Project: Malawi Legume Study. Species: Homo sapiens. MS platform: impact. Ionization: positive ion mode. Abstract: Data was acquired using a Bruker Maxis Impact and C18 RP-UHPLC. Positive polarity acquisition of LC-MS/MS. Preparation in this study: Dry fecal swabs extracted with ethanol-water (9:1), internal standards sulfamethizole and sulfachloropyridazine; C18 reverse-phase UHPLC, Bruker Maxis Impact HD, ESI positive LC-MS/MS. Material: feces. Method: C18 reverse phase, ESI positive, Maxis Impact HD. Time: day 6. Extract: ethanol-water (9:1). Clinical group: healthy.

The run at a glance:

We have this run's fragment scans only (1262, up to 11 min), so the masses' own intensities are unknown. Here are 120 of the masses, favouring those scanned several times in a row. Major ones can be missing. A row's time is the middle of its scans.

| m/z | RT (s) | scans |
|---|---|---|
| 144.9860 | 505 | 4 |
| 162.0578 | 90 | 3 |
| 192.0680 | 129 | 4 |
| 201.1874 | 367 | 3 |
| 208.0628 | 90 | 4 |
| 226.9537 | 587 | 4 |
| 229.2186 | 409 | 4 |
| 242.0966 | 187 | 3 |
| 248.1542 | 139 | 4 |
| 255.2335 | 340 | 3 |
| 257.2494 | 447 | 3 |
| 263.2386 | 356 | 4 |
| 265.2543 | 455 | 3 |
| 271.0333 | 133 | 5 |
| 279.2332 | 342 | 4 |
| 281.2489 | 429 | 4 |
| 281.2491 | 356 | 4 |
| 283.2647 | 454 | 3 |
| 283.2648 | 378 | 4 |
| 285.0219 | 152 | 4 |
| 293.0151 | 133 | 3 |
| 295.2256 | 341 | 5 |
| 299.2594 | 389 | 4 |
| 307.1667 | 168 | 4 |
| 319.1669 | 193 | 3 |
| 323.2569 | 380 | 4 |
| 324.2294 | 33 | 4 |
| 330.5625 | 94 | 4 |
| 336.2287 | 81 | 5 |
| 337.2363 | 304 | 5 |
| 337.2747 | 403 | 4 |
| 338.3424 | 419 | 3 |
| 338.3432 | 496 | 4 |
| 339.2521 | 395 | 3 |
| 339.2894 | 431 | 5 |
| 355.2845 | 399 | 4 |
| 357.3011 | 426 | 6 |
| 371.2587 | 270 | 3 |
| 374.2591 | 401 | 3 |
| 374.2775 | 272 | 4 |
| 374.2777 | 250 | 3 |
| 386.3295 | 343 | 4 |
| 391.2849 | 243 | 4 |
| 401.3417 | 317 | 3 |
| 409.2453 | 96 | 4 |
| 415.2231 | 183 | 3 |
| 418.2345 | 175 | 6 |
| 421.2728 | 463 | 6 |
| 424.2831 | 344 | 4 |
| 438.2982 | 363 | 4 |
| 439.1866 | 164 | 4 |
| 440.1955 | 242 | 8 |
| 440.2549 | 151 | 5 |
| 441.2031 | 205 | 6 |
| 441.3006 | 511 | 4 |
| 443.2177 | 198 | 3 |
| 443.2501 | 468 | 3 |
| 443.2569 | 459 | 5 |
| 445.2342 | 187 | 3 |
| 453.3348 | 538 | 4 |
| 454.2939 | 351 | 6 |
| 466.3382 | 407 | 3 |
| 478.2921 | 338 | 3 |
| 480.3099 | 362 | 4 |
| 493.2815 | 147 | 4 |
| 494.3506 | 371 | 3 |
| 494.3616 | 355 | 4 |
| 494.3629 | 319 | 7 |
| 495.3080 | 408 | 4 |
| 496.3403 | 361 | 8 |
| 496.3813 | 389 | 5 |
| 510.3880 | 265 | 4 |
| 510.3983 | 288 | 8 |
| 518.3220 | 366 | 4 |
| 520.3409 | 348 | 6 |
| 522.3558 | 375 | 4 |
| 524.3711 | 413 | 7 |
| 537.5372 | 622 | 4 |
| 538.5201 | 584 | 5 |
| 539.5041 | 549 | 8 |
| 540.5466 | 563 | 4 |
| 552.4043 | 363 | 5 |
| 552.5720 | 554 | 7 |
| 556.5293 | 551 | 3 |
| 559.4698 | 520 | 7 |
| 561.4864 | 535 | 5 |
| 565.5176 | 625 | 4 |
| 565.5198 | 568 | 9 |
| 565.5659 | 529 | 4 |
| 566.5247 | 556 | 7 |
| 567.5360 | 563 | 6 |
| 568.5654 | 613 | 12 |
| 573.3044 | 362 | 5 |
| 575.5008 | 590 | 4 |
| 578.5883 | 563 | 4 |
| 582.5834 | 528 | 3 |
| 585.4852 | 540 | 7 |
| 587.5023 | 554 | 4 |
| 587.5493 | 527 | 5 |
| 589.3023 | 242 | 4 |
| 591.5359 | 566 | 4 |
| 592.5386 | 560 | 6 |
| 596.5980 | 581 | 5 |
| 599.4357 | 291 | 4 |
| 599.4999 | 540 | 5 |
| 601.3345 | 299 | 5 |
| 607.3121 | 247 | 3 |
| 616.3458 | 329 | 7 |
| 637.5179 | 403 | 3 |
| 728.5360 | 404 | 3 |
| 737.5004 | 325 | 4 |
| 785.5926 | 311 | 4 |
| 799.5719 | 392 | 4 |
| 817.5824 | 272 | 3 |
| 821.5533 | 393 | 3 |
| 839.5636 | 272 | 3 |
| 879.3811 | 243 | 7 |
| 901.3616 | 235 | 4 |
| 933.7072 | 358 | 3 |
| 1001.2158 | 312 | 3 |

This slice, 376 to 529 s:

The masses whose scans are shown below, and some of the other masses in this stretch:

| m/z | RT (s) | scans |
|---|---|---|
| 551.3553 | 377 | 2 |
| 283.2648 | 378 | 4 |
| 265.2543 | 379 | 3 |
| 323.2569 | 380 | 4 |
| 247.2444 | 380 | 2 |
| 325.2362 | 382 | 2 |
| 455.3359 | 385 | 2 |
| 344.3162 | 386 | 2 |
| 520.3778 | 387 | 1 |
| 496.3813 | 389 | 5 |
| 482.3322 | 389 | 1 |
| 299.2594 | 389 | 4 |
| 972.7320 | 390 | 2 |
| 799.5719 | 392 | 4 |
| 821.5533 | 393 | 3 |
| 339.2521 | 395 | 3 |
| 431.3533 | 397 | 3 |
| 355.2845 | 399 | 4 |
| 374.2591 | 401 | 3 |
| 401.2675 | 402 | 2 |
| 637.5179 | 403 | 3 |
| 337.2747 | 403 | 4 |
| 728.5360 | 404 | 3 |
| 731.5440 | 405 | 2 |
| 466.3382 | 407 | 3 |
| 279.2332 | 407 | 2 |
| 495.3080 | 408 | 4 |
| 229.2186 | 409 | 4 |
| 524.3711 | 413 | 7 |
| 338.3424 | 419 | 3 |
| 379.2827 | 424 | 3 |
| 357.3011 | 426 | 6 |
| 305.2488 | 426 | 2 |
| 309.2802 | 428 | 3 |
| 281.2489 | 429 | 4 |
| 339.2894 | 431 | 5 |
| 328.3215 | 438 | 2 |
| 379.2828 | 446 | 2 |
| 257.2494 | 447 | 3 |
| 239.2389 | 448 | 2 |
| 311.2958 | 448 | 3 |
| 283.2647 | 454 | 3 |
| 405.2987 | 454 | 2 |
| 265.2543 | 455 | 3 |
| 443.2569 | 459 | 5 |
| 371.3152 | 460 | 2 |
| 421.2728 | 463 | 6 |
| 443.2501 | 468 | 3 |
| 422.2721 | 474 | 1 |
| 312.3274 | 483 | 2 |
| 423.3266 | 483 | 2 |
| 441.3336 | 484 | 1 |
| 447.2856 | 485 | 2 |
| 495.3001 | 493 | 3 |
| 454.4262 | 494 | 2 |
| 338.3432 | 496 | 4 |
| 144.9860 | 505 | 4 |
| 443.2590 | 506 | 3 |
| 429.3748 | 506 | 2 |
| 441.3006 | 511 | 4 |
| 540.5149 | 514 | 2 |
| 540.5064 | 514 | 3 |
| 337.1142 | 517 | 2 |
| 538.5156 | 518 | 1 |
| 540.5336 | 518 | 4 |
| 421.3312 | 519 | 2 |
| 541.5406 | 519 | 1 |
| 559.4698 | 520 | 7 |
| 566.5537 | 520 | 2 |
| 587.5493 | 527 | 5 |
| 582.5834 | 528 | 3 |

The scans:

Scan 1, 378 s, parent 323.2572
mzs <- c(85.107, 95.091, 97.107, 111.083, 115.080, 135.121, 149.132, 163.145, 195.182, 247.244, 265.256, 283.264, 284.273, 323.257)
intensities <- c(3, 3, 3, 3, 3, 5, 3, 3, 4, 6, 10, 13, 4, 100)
Best ion formula, uncertain: C20H35O3+.

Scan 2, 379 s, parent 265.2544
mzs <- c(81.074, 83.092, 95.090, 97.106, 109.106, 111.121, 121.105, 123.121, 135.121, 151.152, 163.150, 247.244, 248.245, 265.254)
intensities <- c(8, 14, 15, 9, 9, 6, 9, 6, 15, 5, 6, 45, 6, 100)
The ion is C18H33O+. This scan alone may not settle the call.

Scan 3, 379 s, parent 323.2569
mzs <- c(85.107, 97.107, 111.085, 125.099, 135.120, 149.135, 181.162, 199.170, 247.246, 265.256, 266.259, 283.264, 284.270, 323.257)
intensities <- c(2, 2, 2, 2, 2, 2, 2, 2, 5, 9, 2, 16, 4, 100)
The ion is C20H35O3+. This scan alone may not settle the call.

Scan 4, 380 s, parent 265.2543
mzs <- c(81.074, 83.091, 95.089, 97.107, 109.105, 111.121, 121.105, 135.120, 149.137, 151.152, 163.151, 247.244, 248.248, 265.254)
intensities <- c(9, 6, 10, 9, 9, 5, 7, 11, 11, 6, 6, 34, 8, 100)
Best ion formula, uncertain: C18H33O+. This scan alone may not settle the call.

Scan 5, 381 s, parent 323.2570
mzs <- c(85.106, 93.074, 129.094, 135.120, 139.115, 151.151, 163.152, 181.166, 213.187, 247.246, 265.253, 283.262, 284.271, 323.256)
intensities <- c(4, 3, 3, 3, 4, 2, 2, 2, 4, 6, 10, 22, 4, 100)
Best ion formula, uncertain: C20H35O3+. Estimated probability 0.55.
Peak formulas, by exact mass:
m/z 213.187 C13H25O2+
m/z 265.253 C18H33O+ loss of C2H2O2
m/z 323.256 C20H35O3+ precursor

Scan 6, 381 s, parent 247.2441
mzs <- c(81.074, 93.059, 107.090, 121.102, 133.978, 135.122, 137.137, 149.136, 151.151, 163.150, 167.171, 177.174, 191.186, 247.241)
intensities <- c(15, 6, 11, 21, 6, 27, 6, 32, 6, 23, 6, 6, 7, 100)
Best ion formula, uncertain: C18H31+. This scan alone may not settle the call.

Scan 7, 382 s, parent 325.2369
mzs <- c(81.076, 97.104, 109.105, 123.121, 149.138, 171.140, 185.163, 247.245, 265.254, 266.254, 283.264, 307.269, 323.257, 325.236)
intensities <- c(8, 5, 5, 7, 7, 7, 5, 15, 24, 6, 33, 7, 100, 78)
The ion is C17H34NaO4+. This ion alone may not settle the call.

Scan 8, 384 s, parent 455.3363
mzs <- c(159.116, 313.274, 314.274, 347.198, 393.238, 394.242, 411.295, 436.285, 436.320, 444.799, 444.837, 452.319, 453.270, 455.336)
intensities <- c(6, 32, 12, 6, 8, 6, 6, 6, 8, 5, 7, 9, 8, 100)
Best ion formula, uncertain: C24H48NaO6+. This scan alone may not settle the call.

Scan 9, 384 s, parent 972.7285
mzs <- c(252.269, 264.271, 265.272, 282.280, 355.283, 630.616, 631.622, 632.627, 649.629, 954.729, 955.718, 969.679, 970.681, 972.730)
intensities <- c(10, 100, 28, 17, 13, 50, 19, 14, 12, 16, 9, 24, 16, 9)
Best ion formula, uncertain: C54H102NO13+.

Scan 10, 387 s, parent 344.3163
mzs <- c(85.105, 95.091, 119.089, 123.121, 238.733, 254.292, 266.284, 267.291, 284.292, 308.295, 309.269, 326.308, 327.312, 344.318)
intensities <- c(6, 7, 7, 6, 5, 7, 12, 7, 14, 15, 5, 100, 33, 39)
A weak lead: Cer 20:0;O2, C20H41NO3, [M+H]+. Estimated probability 0.56.
Peak formulas, by exact mass:
m/z 266.284 C18H36N+ loss of C2H6O3
m/z 308.295 C20H38NO+ loss of 2 H2O
m/z 326.308 C20H40NO2+ loss of H2O
m/z 344.318 C20H42NO3+ precursor

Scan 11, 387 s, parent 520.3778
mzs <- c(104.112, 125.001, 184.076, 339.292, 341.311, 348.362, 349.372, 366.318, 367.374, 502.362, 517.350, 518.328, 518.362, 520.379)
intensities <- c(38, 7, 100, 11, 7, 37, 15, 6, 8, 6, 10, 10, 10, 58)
Best ion formula, uncertain: C27H55NO6P+. Estimated probability 0.79.
Peak formulas, by exact mass:
m/z 184.076 C12H10NO+
m/z 348.362 C24H46N+
m/z 366.318 C26H40N+
m/z 502.362 C27H53NO5P+ loss of H2O
m/z 520.379 C27H55NO6P+ precursor

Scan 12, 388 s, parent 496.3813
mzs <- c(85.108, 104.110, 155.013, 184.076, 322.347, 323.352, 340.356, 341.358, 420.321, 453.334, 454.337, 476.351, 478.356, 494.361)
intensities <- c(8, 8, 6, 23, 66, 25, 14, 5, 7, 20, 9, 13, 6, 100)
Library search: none. Formula candidates: C32H50NO3+ 0.40.

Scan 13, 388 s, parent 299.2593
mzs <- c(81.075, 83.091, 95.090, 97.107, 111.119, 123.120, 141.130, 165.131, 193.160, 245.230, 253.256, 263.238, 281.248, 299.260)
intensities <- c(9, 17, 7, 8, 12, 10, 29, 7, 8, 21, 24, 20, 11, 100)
Best ion formula, uncertain: C18H35O3+. This scan alone may not settle the call.

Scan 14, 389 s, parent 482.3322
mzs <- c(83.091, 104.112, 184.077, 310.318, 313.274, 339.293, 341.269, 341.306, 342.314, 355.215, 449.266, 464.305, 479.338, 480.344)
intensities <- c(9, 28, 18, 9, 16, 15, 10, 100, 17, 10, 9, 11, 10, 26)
Best ion formula, uncertain: C27H48NO4S+. The call may need more than this one scan. Estimated probability 0.54.
Peak formulas, by exact mass:
m/z 313.274 C19H37O3+
m/z 341.269 C20H37O4+
m/z 341.306 C21H41O3+

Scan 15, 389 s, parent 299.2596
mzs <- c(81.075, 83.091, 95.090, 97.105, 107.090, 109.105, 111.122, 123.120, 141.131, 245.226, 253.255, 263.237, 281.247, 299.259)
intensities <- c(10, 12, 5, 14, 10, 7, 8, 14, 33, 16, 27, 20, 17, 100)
The ion is C18H35O3+. This scan alone may not settle the call.

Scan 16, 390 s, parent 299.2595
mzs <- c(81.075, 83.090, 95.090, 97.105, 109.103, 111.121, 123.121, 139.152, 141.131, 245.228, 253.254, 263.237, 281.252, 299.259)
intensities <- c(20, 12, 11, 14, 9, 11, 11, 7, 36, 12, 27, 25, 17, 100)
The ion is C18H35O3+. This scan alone may not settle the call.

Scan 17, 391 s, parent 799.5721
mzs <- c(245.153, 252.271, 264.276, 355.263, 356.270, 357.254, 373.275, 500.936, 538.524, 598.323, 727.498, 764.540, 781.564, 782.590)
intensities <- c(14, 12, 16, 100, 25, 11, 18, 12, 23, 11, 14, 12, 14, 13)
Best ion formula, uncertain: C48H79O9+. This scan alone may not settle the call. Estimated probability 0.72.
Peak formulas, by exact mass:
m/z 245.153 C16H21O2+
m/z 355.263 C24H35O2+
m/z 373.275 C24H37O3+
m/z 781.564 C48H77O8+ loss of H2O
Chance of each structure for C48H78O9 [M+H]+:
27% CC(CCC(=O)OC1CCC2(C)C(C1)CC(O)C1C2CC(O)C2(C)C(C(C)CCC(=O)O)CCC12)C1CCC2C3C(O)CC4CC(O)CCC4(C)C3CC(O)C12C
6% CC(CCC(=O)OC(=O)CCC(C)C1CCC2C3C(O)CC4CC(O)CCC4(C)C3CC(O)C12C)C1CCC2C3C(O)CC4CC(O)CCC4(C)C3CC(O)C12C
67% something else

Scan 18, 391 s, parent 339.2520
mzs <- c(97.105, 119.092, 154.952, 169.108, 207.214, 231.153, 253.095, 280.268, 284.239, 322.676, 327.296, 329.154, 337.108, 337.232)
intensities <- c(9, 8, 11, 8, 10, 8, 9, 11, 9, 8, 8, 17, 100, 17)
Best ion formula, uncertain: C18H36NaO4+. This scan alone may not settle the call. Some main peaks are unassigned, so the spectrum may be mixed.

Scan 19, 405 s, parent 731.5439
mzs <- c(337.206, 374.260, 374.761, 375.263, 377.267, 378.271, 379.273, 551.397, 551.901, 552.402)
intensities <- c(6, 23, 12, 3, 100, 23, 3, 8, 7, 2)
The ion is C42H76NaO8+. Estimated probability 0.99.

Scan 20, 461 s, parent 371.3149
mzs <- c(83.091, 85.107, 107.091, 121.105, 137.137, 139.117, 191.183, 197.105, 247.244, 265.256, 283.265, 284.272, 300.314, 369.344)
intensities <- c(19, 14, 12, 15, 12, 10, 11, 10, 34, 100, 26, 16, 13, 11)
Best ion formula, uncertain: C22H43O4+. Some main peaks are unassigned, so the spectrum may be mixed.

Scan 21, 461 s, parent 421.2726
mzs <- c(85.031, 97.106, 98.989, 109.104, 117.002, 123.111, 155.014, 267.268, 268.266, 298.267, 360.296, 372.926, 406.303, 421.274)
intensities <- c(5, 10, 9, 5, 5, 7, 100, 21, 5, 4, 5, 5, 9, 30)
Best ion formula, uncertain: C21H42O6P+.

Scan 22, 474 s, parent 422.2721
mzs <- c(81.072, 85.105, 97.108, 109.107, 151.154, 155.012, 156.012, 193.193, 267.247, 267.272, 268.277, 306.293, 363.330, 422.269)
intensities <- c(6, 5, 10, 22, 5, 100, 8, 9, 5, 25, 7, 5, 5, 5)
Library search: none. Formula candidates: C24H40NO3S+ 0.09.

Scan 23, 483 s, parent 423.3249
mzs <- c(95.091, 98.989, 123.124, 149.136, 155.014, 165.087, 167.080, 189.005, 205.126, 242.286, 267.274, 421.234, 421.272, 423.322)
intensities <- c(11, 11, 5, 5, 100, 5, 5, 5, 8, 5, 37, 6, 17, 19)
Best ion formula, uncertain: C29H43O2+. This scan alone may not settle the call. Estimated probability 0.79.
Chance of each structure for C29H42O2 [M+H]+:
16% CC(C)=CCCC(C)=CC=CC(C)=CCCC1(C)CCc2c(C)c(O)c(C)c(C)c2O1
3% C=CC1CC(=O)C(CC=C(C)CCC=C(C)CCC=C(C)CCC=C(C)C)=C(C)C1=O
81% something else

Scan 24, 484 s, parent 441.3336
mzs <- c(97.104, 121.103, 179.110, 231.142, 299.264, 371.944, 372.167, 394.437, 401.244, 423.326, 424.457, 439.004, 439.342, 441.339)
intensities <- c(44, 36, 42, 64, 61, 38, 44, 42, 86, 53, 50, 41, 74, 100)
Best ion formula, uncertain: C29H45O3+. This scan alone may not settle the call. Some main peaks are unassigned, so the spectrum may be mixed.

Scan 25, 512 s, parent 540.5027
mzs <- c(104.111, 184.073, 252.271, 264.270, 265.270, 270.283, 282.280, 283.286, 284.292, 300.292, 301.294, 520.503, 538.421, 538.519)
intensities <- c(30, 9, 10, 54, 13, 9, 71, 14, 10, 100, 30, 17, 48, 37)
Best ion formula, uncertain: C33H66NO4+. Estimated probability 0.56.
Peak formulas, by exact mass:
m/z 264.270 C18H34N+
m/z 282.280 C18H36NO+
m/z 300.292 C18H38NO2+

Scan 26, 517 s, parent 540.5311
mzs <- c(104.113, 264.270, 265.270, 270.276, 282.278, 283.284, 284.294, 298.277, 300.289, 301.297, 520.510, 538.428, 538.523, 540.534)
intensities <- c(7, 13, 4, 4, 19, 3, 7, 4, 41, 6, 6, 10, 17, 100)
Best ion formula, uncertain: C34H70NO3+. This scan alone may not settle the call. Estimated probability 0.76.
Peak formulas, by exact mass:
m/z 264.270 C18H34N+
m/z 282.278 C18H36NO+
m/z 284.294 C18H38NO+
m/z 300.289 C18H38NO2+
m/z 540.534 C34H70NO3+ precursor

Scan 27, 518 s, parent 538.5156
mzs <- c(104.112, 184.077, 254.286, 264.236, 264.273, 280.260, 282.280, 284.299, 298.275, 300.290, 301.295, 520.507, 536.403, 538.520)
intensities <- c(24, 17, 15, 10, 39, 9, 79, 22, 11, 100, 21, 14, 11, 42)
A weak lead: Cer 34:1;O2, C34H67NO3, [M+H]+. This scan alone may not settle the call. Estimated probability 0.54.
Peak formulas, by exact mass:
m/z 282.280 C18H36NO+
m/z 298.275 C18H36NO2+
m/z 300.290 C18H38NO2+
m/z 520.507 C34H66NO2+ loss of H2O
m/z 538.520 C34H68NO3+ precursor

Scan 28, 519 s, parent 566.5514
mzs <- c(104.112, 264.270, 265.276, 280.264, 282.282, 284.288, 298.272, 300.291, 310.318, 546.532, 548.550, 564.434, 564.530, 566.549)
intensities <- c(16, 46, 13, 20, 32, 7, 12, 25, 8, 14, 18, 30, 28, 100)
The fragments point to ceramide: Cer 18:1;O2/18:0, C36H71NO3, [M+H]+. Double-bond positions are not determined.
Peak formulas, by exact mass:
m/z 264.270 C18H34N+
m/z 280.264 C18H34NO+
m/z 282.282 C18H36NO+
m/z 298.272 C18H36NO2+
m/z 300.291 C18H38NO2+
m/z 566.549 C36H72NO3+ precursor

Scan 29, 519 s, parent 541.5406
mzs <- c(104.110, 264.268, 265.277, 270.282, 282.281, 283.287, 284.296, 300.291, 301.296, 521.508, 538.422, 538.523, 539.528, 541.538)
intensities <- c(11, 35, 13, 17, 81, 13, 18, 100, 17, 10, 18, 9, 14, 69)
Best ion formula, uncertain: C34H70NO3+. What was isolated is the M+1 isotope of that ion. Estimated probability 0.75.

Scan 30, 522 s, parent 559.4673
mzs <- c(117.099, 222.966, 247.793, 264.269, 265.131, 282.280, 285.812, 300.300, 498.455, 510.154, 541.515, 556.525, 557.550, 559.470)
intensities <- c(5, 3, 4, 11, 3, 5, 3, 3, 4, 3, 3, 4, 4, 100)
Best ion formula, uncertain: C34H64NaO4+. This ion alone may not settle the call.

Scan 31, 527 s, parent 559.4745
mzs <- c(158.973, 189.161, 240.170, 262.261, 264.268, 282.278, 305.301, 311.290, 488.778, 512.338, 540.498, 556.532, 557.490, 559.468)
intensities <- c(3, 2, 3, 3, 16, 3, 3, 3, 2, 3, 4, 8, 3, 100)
Best ion formula, uncertain: C36H63O4+. This scan alone may not settle the call.

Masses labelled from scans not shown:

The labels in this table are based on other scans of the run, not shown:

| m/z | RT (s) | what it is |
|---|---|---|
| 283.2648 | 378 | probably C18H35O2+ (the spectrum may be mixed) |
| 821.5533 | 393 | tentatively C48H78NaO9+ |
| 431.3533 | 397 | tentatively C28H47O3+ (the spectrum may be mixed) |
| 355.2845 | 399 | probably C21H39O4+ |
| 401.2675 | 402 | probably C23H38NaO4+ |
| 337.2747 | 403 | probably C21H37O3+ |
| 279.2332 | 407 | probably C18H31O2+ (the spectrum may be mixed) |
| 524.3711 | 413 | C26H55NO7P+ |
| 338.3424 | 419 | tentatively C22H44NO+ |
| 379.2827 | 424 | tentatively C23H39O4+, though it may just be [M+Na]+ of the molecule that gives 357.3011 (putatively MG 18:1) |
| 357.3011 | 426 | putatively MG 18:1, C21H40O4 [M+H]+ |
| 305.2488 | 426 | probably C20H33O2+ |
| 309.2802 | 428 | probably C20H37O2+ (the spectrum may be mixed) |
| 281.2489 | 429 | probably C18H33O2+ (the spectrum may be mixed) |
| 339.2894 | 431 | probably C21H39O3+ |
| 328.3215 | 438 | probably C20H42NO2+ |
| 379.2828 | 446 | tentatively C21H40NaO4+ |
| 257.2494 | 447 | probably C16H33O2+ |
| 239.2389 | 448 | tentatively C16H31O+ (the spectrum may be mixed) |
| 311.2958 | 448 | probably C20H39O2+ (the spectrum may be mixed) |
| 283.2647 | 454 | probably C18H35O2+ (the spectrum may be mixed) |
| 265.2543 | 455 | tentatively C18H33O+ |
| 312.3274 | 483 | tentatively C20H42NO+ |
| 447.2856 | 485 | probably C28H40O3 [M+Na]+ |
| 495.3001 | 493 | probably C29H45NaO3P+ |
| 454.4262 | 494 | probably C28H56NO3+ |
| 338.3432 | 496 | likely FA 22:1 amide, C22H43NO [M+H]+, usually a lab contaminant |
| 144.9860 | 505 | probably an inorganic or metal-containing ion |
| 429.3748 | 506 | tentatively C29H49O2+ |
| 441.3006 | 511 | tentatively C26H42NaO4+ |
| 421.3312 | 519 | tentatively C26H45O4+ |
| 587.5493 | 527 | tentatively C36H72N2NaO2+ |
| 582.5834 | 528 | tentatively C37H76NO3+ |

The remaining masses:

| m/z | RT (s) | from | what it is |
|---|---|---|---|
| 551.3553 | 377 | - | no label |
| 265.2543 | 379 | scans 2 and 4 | probably C18H33O+ |
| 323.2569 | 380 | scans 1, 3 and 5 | tentatively C20H35O3+ |
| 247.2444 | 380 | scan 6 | tentatively C18H31+ |
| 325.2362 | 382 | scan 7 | probably C17H34NaO4+ |
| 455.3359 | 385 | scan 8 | tentatively C24H48NaO6+ |
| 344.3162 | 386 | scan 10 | tentatively Cer 20:0;O2, C20H41NO3 [M+H]+ |
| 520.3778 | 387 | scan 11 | tentatively C27H55NO6P+ |
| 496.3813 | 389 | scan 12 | no label |
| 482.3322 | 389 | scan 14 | tentatively C27H48NO4S+ |
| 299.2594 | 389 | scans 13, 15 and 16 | tentatively C18H35O3+ |
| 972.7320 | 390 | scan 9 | tentatively C54H102NO13+ |
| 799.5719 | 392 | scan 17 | tentatively C48H79O9+ |
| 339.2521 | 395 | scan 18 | tentatively C18H36NaO4+ (the spectrum may be mixed) |
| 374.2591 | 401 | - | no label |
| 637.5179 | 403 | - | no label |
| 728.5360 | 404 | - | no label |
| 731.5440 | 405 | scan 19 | C42H76NaO8+ |
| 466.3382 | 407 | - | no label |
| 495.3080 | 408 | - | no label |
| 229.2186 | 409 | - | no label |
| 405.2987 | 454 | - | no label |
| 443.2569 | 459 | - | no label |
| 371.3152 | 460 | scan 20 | tentatively C22H43O4+ (the spectrum may be mixed) |
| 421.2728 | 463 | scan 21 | tentatively C21H42O6P+ |
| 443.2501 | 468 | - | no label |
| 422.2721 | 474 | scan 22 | no label |
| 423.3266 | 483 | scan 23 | tentatively C29H43O2+ |
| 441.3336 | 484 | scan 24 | tentatively C29H45O3+ (the spectrum may be mixed) |
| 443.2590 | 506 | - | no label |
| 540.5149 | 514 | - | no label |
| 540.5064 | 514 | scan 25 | tentatively C33H66NO4+ |
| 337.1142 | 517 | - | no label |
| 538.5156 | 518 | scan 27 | tentatively Cer 34:1;O2, C34H67NO3 [M+H]+ |
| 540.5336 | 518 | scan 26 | tentatively C34H70NO3+ |
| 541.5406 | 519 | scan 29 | perhaps an isotope peak of C34H70NO3+ |
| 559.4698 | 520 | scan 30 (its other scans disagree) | tentatively C34H64NaO4+ |
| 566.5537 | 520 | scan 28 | Cer 18:1;O2/18:0, C36H71NO3 [M+H]+ |